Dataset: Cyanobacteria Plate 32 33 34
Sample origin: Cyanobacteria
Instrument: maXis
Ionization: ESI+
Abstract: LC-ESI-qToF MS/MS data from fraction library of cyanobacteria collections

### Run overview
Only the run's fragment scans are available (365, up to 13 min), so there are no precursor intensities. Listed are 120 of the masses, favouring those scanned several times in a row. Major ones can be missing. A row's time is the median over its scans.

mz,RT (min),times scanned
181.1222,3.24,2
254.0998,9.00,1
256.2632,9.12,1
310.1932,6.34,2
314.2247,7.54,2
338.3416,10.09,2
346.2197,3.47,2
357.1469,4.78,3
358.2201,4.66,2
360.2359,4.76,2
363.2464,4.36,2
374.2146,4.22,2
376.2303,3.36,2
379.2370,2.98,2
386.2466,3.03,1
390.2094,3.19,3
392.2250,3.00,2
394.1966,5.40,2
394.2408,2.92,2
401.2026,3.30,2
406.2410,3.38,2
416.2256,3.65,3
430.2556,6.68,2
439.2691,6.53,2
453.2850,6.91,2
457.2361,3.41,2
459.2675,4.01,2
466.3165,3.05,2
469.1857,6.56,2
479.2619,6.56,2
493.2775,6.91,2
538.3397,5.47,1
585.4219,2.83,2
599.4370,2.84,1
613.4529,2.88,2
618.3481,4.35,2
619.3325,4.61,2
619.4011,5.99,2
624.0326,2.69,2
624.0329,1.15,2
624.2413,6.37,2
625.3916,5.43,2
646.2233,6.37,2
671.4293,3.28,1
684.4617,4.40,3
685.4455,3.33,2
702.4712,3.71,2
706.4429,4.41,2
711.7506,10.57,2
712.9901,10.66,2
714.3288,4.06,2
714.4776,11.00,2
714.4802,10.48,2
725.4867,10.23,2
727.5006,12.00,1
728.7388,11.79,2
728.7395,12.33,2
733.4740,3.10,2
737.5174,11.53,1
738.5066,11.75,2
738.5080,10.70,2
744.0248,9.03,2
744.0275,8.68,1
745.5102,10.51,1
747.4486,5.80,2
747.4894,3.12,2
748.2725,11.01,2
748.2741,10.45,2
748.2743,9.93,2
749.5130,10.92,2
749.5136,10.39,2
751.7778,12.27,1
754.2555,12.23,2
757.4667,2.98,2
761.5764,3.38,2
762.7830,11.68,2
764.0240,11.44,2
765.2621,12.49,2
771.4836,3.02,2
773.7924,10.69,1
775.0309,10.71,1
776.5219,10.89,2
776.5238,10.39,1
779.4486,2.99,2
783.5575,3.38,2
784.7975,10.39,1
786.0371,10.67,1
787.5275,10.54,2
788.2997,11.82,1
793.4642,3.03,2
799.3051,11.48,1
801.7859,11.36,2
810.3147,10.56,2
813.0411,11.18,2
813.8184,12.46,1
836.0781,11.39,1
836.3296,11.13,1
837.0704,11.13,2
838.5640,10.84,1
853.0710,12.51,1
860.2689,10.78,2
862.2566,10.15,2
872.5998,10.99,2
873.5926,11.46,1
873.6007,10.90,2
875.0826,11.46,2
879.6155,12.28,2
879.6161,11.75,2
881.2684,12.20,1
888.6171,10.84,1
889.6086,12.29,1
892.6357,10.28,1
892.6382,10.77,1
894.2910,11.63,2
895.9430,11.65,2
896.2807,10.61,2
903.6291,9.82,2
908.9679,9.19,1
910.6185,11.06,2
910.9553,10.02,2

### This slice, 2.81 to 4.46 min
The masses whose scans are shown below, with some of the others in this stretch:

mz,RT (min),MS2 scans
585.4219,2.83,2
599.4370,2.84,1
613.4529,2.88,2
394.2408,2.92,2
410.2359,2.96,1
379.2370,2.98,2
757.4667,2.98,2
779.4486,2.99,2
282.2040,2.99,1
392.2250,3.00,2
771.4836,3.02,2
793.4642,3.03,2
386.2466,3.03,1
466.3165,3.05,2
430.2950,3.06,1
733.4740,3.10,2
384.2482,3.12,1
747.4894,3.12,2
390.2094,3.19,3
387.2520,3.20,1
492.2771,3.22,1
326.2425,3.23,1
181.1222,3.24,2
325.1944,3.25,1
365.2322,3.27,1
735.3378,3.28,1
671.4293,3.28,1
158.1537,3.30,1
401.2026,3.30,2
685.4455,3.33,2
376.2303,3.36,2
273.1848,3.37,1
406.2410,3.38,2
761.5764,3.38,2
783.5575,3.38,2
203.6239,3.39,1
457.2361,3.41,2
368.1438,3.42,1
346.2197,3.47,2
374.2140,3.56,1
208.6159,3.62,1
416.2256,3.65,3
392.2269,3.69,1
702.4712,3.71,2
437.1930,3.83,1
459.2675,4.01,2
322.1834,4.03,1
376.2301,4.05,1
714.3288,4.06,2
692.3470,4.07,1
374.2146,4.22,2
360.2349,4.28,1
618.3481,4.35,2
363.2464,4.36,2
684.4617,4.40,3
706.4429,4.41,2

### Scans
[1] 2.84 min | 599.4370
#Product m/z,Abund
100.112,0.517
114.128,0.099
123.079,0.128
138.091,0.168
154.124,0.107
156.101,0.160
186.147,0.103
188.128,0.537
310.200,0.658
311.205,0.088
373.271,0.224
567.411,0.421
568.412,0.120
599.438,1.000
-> [M+H]+ of C31H58N4O7; probably CCC(C)C(C(CC(=O)N1CCCC1C(OC)C(C)C(=O)O)OC)N(C)C(=O)C(NC(=O)C(C(C)C)N(C)C)C(C)C or a near isomer. Estimated probability 0.70. Class: Peptidomimetics.
Peak formulas, by exact mass:
- 100.112: C6H14N+
- 114.128: C7H16N+
- 123.079: C8H11O+
- 138.091: C8H12NO+
- 188.128: C9H18NO3+
- 373.271: C19H37N2O5+
- 567.411: C30H55N4O6+
- 599.438: C31H59N4O7+ precursor

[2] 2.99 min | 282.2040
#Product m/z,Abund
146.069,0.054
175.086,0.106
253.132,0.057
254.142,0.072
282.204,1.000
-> Composition C14H29NNaO3+; not identified further. This ion alone may not settle the call.

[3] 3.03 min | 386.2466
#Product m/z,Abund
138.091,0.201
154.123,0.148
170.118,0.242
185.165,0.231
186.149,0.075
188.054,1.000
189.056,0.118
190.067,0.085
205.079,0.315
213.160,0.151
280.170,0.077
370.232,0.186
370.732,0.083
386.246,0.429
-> Small ions: 154.123 C9H16NO+. Formula candidates: C19H36N3O3S+, score 0.08.

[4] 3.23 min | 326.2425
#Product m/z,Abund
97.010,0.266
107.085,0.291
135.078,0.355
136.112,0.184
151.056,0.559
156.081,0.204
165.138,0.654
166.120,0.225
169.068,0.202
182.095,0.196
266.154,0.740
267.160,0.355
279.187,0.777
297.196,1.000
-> Small ions: 165.138 C10H17N2+, 136.112 C9H14N+, 107.085 C8H11+.

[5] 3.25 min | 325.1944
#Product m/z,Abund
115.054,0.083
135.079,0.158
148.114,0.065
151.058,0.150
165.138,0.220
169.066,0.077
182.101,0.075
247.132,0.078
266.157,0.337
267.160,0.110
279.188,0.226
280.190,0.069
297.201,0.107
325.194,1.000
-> Best ion formula, uncertain: C17H29N2O2S+. Estimated probability 0.58.
Peak formulas, by exact mass:
- 115.054: C9H7+
- 135.079: C9H11O+
- 148.114: C7H18NS+
- 151.058: C9H11S+
- 165.138: C10H17N2+
- 266.157: C15H24NOS+
- 279.188: C16H27N2S+
- 297.201: C16H29N2OS+
- 325.194: C17H29N2O2S+ precursor

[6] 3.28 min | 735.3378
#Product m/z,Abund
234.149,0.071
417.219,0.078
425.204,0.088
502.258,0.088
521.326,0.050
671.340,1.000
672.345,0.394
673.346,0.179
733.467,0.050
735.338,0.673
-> Best ion formula, uncertain: C37H52N4NaO8S+. This ion alone may not settle the call. Estimated probability 0.63.
Peak formulas, by exact mass:
- 234.149: C14H20NO2+
- 735.338: C37H52N4NaO8S+ precursor

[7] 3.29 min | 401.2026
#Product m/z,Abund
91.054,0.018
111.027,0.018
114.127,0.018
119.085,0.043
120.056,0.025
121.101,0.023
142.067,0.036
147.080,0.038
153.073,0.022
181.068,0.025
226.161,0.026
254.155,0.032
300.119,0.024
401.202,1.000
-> Small ions: 121.101 C9H13+, 119.085 C9H11+, 114.127 C7H16N+, 91.054 C7H7+.

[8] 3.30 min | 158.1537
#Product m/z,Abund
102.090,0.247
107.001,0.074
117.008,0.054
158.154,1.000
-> Best ion formula, uncertain: C9H20NO+. This scan alone may not settle the call.

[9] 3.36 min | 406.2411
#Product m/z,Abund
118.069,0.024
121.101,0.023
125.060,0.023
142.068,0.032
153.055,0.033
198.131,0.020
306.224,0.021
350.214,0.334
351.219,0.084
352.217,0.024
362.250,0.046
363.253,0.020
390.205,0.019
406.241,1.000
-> Mass differences fit CO2 to 362.250. Small ions: 125.060 C7H9O2+, 121.101 C9H13+.

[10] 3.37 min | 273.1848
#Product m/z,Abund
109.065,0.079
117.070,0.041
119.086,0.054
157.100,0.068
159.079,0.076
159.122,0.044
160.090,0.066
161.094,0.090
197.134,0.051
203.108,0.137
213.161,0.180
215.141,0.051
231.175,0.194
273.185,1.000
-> Composition C18H25O2+; not identified further. This scan alone may not settle the call.

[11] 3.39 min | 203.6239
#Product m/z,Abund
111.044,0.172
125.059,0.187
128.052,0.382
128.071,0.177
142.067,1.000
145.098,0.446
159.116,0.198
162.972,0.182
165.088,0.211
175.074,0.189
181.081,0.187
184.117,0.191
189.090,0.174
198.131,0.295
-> No annotation.

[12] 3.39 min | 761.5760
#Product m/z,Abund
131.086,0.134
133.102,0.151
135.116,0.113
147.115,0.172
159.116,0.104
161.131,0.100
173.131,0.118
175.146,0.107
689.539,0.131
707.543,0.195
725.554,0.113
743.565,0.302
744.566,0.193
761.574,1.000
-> Likely formula C42H80O11 ([M+H]+, ion C42H81O11+). Estimated probability 0.76.
Candidates for C42H80O11 [M+H]+, with the chance of each:
- Caylobolide B, CCCCC(C)C1CC(O)CCCC(O)CC(O)CC(O)CCCC(O)CCCC(O)CCCC(O)CCCC(O)CC(O)CCCC(C)=CC(=O)O1 0.12
- not listed 0.88
Peak formulas, by exact mass:
- 131.086: C10H11+
- 133.102: C10H13+
- 135.116: C10H15+
- 159.116: C12H15+
- 689.539: C42H73O7+
- 707.543: C42H75O8+
- 725.554: C42H77O9+
- 743.565: C42H79O10+
- 761.574: C42H81O11+ precursor

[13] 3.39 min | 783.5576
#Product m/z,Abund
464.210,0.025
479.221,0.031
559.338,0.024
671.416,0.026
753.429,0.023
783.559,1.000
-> Comes out with scan 12, and the two masses fit one molecule, C42H80O11, as [M+H]+ there and [M+Na]+ here. That would make the ion C42H80NaO11+.

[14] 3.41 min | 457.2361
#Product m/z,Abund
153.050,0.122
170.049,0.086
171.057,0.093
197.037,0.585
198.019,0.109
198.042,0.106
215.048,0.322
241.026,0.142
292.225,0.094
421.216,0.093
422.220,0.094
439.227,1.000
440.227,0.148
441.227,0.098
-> Formula candidates: C22H37N2O6S+, score 0.19.

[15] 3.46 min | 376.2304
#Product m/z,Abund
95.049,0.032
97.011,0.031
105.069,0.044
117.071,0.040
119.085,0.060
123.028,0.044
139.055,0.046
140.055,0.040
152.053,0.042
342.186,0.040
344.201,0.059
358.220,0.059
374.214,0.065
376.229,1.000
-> Likely formula C22H33NO2S ([M+H]+, ion C22H34NO2S+). This scan alone may not settle the call. Estimated probability 0.72.
Peak formulas, by exact mass:
- 95.049: C6H7O+
- 97.011: C5H5S+
- 105.069: C8H9+
- 117.071: C9H9+
- 119.085: C9H11+
- 139.055: C11H7+
- 152.053: C8H10NS+
- 342.186: C21H28NOS+
- 358.220: C22H32NOS+
- 376.229: C22H34NO2S+ precursor

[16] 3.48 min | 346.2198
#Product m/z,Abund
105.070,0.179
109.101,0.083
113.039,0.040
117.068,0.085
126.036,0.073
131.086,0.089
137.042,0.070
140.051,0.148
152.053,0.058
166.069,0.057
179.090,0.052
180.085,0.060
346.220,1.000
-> Small ions: 131.086 C10H11+, 113.039 C9H5+, 109.101 C8H13+, 105.070 C8H9+.

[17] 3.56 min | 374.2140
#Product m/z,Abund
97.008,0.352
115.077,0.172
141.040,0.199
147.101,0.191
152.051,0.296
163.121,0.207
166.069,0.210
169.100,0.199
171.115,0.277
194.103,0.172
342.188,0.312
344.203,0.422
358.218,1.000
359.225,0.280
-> Mass differences fit CH2O to 344.203, CH4O to 342.188.

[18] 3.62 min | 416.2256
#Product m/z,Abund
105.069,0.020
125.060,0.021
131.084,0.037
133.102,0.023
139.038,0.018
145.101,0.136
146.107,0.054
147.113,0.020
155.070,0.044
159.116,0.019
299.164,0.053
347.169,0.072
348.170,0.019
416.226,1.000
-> Best ion formula, uncertain: C24H34NO3S+. Estimated probability 0.77.
Peak formulas, by exact mass:
- 105.069: C8H9+
- 125.060: C7H9O2+
- 131.084: C10H11+
- 133.102: C10H13+
- 139.038: C7H7O3+
- 145.101: C11H13+
- 155.070: C8H11O3+
- 159.116: C12H15+
- 299.164: C19H23O3+
- 347.169: C20H27O3S+
- 416.226: C24H34NO3S+ precursor

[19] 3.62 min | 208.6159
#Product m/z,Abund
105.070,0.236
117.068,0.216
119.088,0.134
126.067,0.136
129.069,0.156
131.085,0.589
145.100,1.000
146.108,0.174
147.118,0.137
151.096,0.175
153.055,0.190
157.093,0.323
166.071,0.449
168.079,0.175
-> Unassigned.

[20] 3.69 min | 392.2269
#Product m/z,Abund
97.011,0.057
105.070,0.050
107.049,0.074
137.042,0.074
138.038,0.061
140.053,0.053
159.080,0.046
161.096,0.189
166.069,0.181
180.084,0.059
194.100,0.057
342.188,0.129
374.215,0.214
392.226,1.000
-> Best ion formula, uncertain: C22H34NO3S+. Estimated probability 0.70.
Peak formulas, by exact mass:
- 97.011: C5H5S+
- 105.070: C8H9+
- 107.049: C7H7O+
- 137.042: C8H9S+
- 138.038: C7H8NS+
- 140.053: C7H10NS+
- 159.080: C11H11O+
- 161.096: C11H13O+
- 166.069: C9H12NS+
- 180.084: C10H14NS+
- 194.100: C11H16NS+
- 342.188: C21H28NOS+
- 374.215: C22H32NO2S+
- 392.226: C22H34NO3S+ precursor

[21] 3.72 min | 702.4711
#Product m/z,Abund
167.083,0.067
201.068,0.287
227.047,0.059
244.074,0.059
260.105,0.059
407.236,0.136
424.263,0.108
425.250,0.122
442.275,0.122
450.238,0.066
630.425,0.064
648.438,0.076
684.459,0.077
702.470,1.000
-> Mass differences fit H2O to 684.459, 3 H2O to 648.438.

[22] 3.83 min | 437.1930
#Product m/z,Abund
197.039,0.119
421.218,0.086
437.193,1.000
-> Best ion formula, uncertain: C24H30NaO6+. This scan alone may not settle the call. Estimated probability 0.75.
Candidates for C24H30O6 [M+Na]+, with the chance of each:
- Eplerenone, COC(=O)C1CC2=CC(=O)CCC2(C)C23OC2CC2(C)C(CCC24CCC(=O)O4)C13 0.24
- not listed 0.76

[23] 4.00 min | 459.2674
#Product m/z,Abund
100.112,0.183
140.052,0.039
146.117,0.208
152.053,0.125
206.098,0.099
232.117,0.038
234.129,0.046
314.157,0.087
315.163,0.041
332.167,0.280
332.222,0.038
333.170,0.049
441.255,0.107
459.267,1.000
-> Best ion formula, uncertain: C26H39N2O3S+. Estimated probability 0.77.
Peak formulas, by exact mass:
- 100.112: C6H14N+
- 140.052: C7H10NS+
- 146.117: C7H16NO2+
- 152.053: C8H10NS+
- 206.098: C12H16NS+
- 232.117: C14H18NS+
- 234.129: C17H16N+
- 314.157: C19H24NOS+
- 332.167: C19H26NO2S+
- 332.222: C20H30NO3+
- 441.255: C26H37N2O2S+
- 459.267: C26H39N2O3S+ precursor

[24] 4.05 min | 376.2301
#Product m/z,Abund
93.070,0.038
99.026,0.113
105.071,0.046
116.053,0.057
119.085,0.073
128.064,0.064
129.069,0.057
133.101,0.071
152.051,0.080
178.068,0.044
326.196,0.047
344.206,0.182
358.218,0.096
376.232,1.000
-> Likely formula C22H33NO2S ([M+H]+, ion C22H34NO2S+). This scan alone may not settle the call. Estimated probability 0.74.
Peak formulas, by exact mass:
- 93.070: C7H9+
- 99.026: C5H7S+
- 105.071: C8H9+
- 116.053: C5H10NS+
- 119.085: C9H11+
- 129.069: C10H9+
- 133.101: C10H13+
- 178.068: C10H12NS+
- 344.206: C21H30NOS+
- 358.218: C22H32NOS+
- 376.232: C22H34NO2S+ precursor

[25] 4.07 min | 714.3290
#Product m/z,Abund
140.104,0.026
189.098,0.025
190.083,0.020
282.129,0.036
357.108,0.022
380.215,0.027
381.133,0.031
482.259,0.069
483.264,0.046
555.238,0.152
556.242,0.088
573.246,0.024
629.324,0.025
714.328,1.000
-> Likely formula C37H49N5O6S ([M+Na]+, ion C37H49N5NaO6S+). Estimated probability 0.75.
Peak formulas, by exact mass:
- 140.104: C6H15NNaO+
- 189.098: C6H13N4O3+
- 555.238: C30H36N4NaO3S+
- 714.328: C37H49N5NaO6S+ precursor

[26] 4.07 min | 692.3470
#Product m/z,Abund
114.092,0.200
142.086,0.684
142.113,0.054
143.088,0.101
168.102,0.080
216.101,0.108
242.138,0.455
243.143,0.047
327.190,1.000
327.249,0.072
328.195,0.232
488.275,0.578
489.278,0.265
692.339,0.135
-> Appears at about the same time as scan 25, and the two masses fit one molecule, C37H49N5O6S, as [M+Na]+ there and [M+H]+ here. That would make the ion C37H50N5O6S+.
Peak formulas, by exact mass:
- 114.092: C6H12NO+
- 142.086: C7H12NO2+
- 168.102: C9H14NO2+
- 216.101: C13H14NO2+
- 692.339: C37H50N5O6S+ precursor

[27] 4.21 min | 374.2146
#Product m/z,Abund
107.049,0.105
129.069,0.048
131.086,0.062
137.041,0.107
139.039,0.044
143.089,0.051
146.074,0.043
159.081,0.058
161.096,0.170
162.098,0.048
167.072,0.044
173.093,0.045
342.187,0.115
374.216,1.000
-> Mass differences fit CH4O to 342.187. Small ions: 131.086 C10H11+.

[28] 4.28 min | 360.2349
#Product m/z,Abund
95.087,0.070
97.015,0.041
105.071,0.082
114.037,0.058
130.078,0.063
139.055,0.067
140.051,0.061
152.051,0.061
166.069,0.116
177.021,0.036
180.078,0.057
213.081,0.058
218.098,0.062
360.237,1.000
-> Likely formula C22H33NOS ([M+H]+, ion C22H34NOS+).

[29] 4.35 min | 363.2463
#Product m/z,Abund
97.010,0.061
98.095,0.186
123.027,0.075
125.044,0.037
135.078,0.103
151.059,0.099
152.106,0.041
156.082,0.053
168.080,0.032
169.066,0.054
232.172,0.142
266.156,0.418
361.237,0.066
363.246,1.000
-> Likely formula C21H34N2OS ([M+H]+, ion C21H35N2OS+). Estimated probability 0.79.
Peak formulas, by exact mass:
- 97.010: C5H5S+
- 98.095: C6H12N+
- 123.027: C7H7S+
- 152.106: C9H14NO+
- 156.082: C11H10N+
- 168.080: C12H10N+
- 232.172: C12H26NOS+
- 266.156: C15H24NOS+
- 363.246: C21H35N2OS+ precursor

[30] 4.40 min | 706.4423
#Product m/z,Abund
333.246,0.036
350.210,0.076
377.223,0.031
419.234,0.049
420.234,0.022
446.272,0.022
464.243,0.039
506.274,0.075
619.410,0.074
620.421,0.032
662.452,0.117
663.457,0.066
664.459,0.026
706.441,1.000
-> Mass differences fit CO2 to 662.452. Formula candidates: C37H66NNaO8P+, score 0.57. The first would be C37H66NO8P as [M+Na]+. If C37H66NNaO8P+: assigned product ions: 662.452 C36H66NNaO6P+, 464.243 C21H39NO8P+.

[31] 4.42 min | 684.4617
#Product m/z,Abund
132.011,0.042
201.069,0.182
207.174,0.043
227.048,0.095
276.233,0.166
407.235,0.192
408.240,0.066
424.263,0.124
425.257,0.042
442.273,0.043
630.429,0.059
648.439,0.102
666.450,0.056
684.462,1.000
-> Mass differences fit H2O to 666.450, 2 H2O to 648.439, 3 H2O to 630.429.

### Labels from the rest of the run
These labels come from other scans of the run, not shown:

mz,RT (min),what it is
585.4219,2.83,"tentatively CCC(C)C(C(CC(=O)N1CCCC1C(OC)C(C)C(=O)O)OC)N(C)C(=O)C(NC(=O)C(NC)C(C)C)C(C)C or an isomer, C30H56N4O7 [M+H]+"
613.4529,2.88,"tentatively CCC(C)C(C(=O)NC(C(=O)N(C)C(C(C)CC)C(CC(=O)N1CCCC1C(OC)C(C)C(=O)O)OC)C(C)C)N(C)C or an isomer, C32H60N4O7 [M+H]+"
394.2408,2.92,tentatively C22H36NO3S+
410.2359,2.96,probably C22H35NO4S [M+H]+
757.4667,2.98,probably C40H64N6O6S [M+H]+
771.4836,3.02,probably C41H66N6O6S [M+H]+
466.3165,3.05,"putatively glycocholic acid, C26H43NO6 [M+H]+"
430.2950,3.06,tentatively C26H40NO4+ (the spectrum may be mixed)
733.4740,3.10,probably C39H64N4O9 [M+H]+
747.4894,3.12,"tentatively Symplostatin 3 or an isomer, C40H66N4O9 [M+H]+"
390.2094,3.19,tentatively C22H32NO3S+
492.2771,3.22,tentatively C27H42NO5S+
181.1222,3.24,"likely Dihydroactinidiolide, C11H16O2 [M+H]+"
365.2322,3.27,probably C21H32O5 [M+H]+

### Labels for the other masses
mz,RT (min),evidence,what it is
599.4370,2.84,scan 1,"likely CCC(C)C(C(CC(=O)N1CCCC1C(OC)C(C)C(=O)O)OC)N(C)C(=O)C(NC(=O)C(C(C)C)N(C)C)C(C)C or an isomer, C31H58N4O7 [M+H]+"
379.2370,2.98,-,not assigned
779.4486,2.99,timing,probably [M+Na]+ of the molecule that gives 757.4667 (C40H64N6O6S)
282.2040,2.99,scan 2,probably C14H29NNaO3+
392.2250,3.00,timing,probably [M+H-H2O]+ of the molecule that gives 410.2359 (C22H35NO4S)
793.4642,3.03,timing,probably [M+Na]+ of the molecule that gives 771.4836 (C41H66N6O6S)
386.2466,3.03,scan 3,not assigned
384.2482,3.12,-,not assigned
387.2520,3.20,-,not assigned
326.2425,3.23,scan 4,not assigned
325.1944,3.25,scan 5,tentatively C17H29N2O2S+
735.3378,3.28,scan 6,tentatively C37H52N4NaO8S+
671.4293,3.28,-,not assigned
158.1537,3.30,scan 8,tentatively C9H20NO+
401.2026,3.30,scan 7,not assigned
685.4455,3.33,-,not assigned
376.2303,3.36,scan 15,probably C22H33NO2S [M+H]+
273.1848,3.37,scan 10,probably C18H25O2+
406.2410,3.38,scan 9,not assigned
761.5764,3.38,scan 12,probably C42H80O11 [M+H]+
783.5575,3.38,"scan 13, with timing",probably [M+Na]+ of the molecule that gives 761.5764 (C42H80O11)
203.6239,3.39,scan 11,not assigned
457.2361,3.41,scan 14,not assigned
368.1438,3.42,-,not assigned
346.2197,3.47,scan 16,not assigned
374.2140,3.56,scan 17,not assigned
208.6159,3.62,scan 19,not assigned
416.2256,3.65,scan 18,tentatively C24H34NO3S+
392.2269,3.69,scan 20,tentatively C22H34NO3S+
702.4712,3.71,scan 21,not assigned
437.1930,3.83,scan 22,tentatively C24H30NaO6+
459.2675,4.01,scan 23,tentatively C26H39N2O3S+
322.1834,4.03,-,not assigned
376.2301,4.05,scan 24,probably C22H33NO2S [M+H]+
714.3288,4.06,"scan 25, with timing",probably [M+Na]+ of the molecule that gives 692.3470 (C37H49N5O6S)
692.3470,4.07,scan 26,probably C37H49N5O6S [M+H]+
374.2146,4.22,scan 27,not assigned
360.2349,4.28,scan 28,probably C22H33NOS [M+H]+
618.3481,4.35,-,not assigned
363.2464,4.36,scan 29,probably C21H34N2OS [M+H]+
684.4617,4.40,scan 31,not assigned
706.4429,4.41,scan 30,not assigned

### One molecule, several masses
- At 2.96 min, 2 masses probably come from one molecule, C22H35NO4S: 410.2359 [M+H]+ and 392.2250 [M+H-H2O]+.
- At 2.98 min, 2 masses probably come from one molecule, C40H64N6O6S: 757.4667 [M+H]+ and 779.4486 [M+Na]+.
- At 3.02 min, 2 masses probably come from one molecule, C41H66N6O6S: 771.4836 [M+H]+ and 793.4642 [M+Na]+.
- At 3.38 min, 2 masses probably come from one molecule, C42H80O11: 761.5764 [M+H]+ and 783.5575 [M+Na]+.
- At 4.07 min, 2 masses probably come from one molecule, C37H49N5O6S: 692.3470 [M+H]+ and 714.3288 [M+Na]+.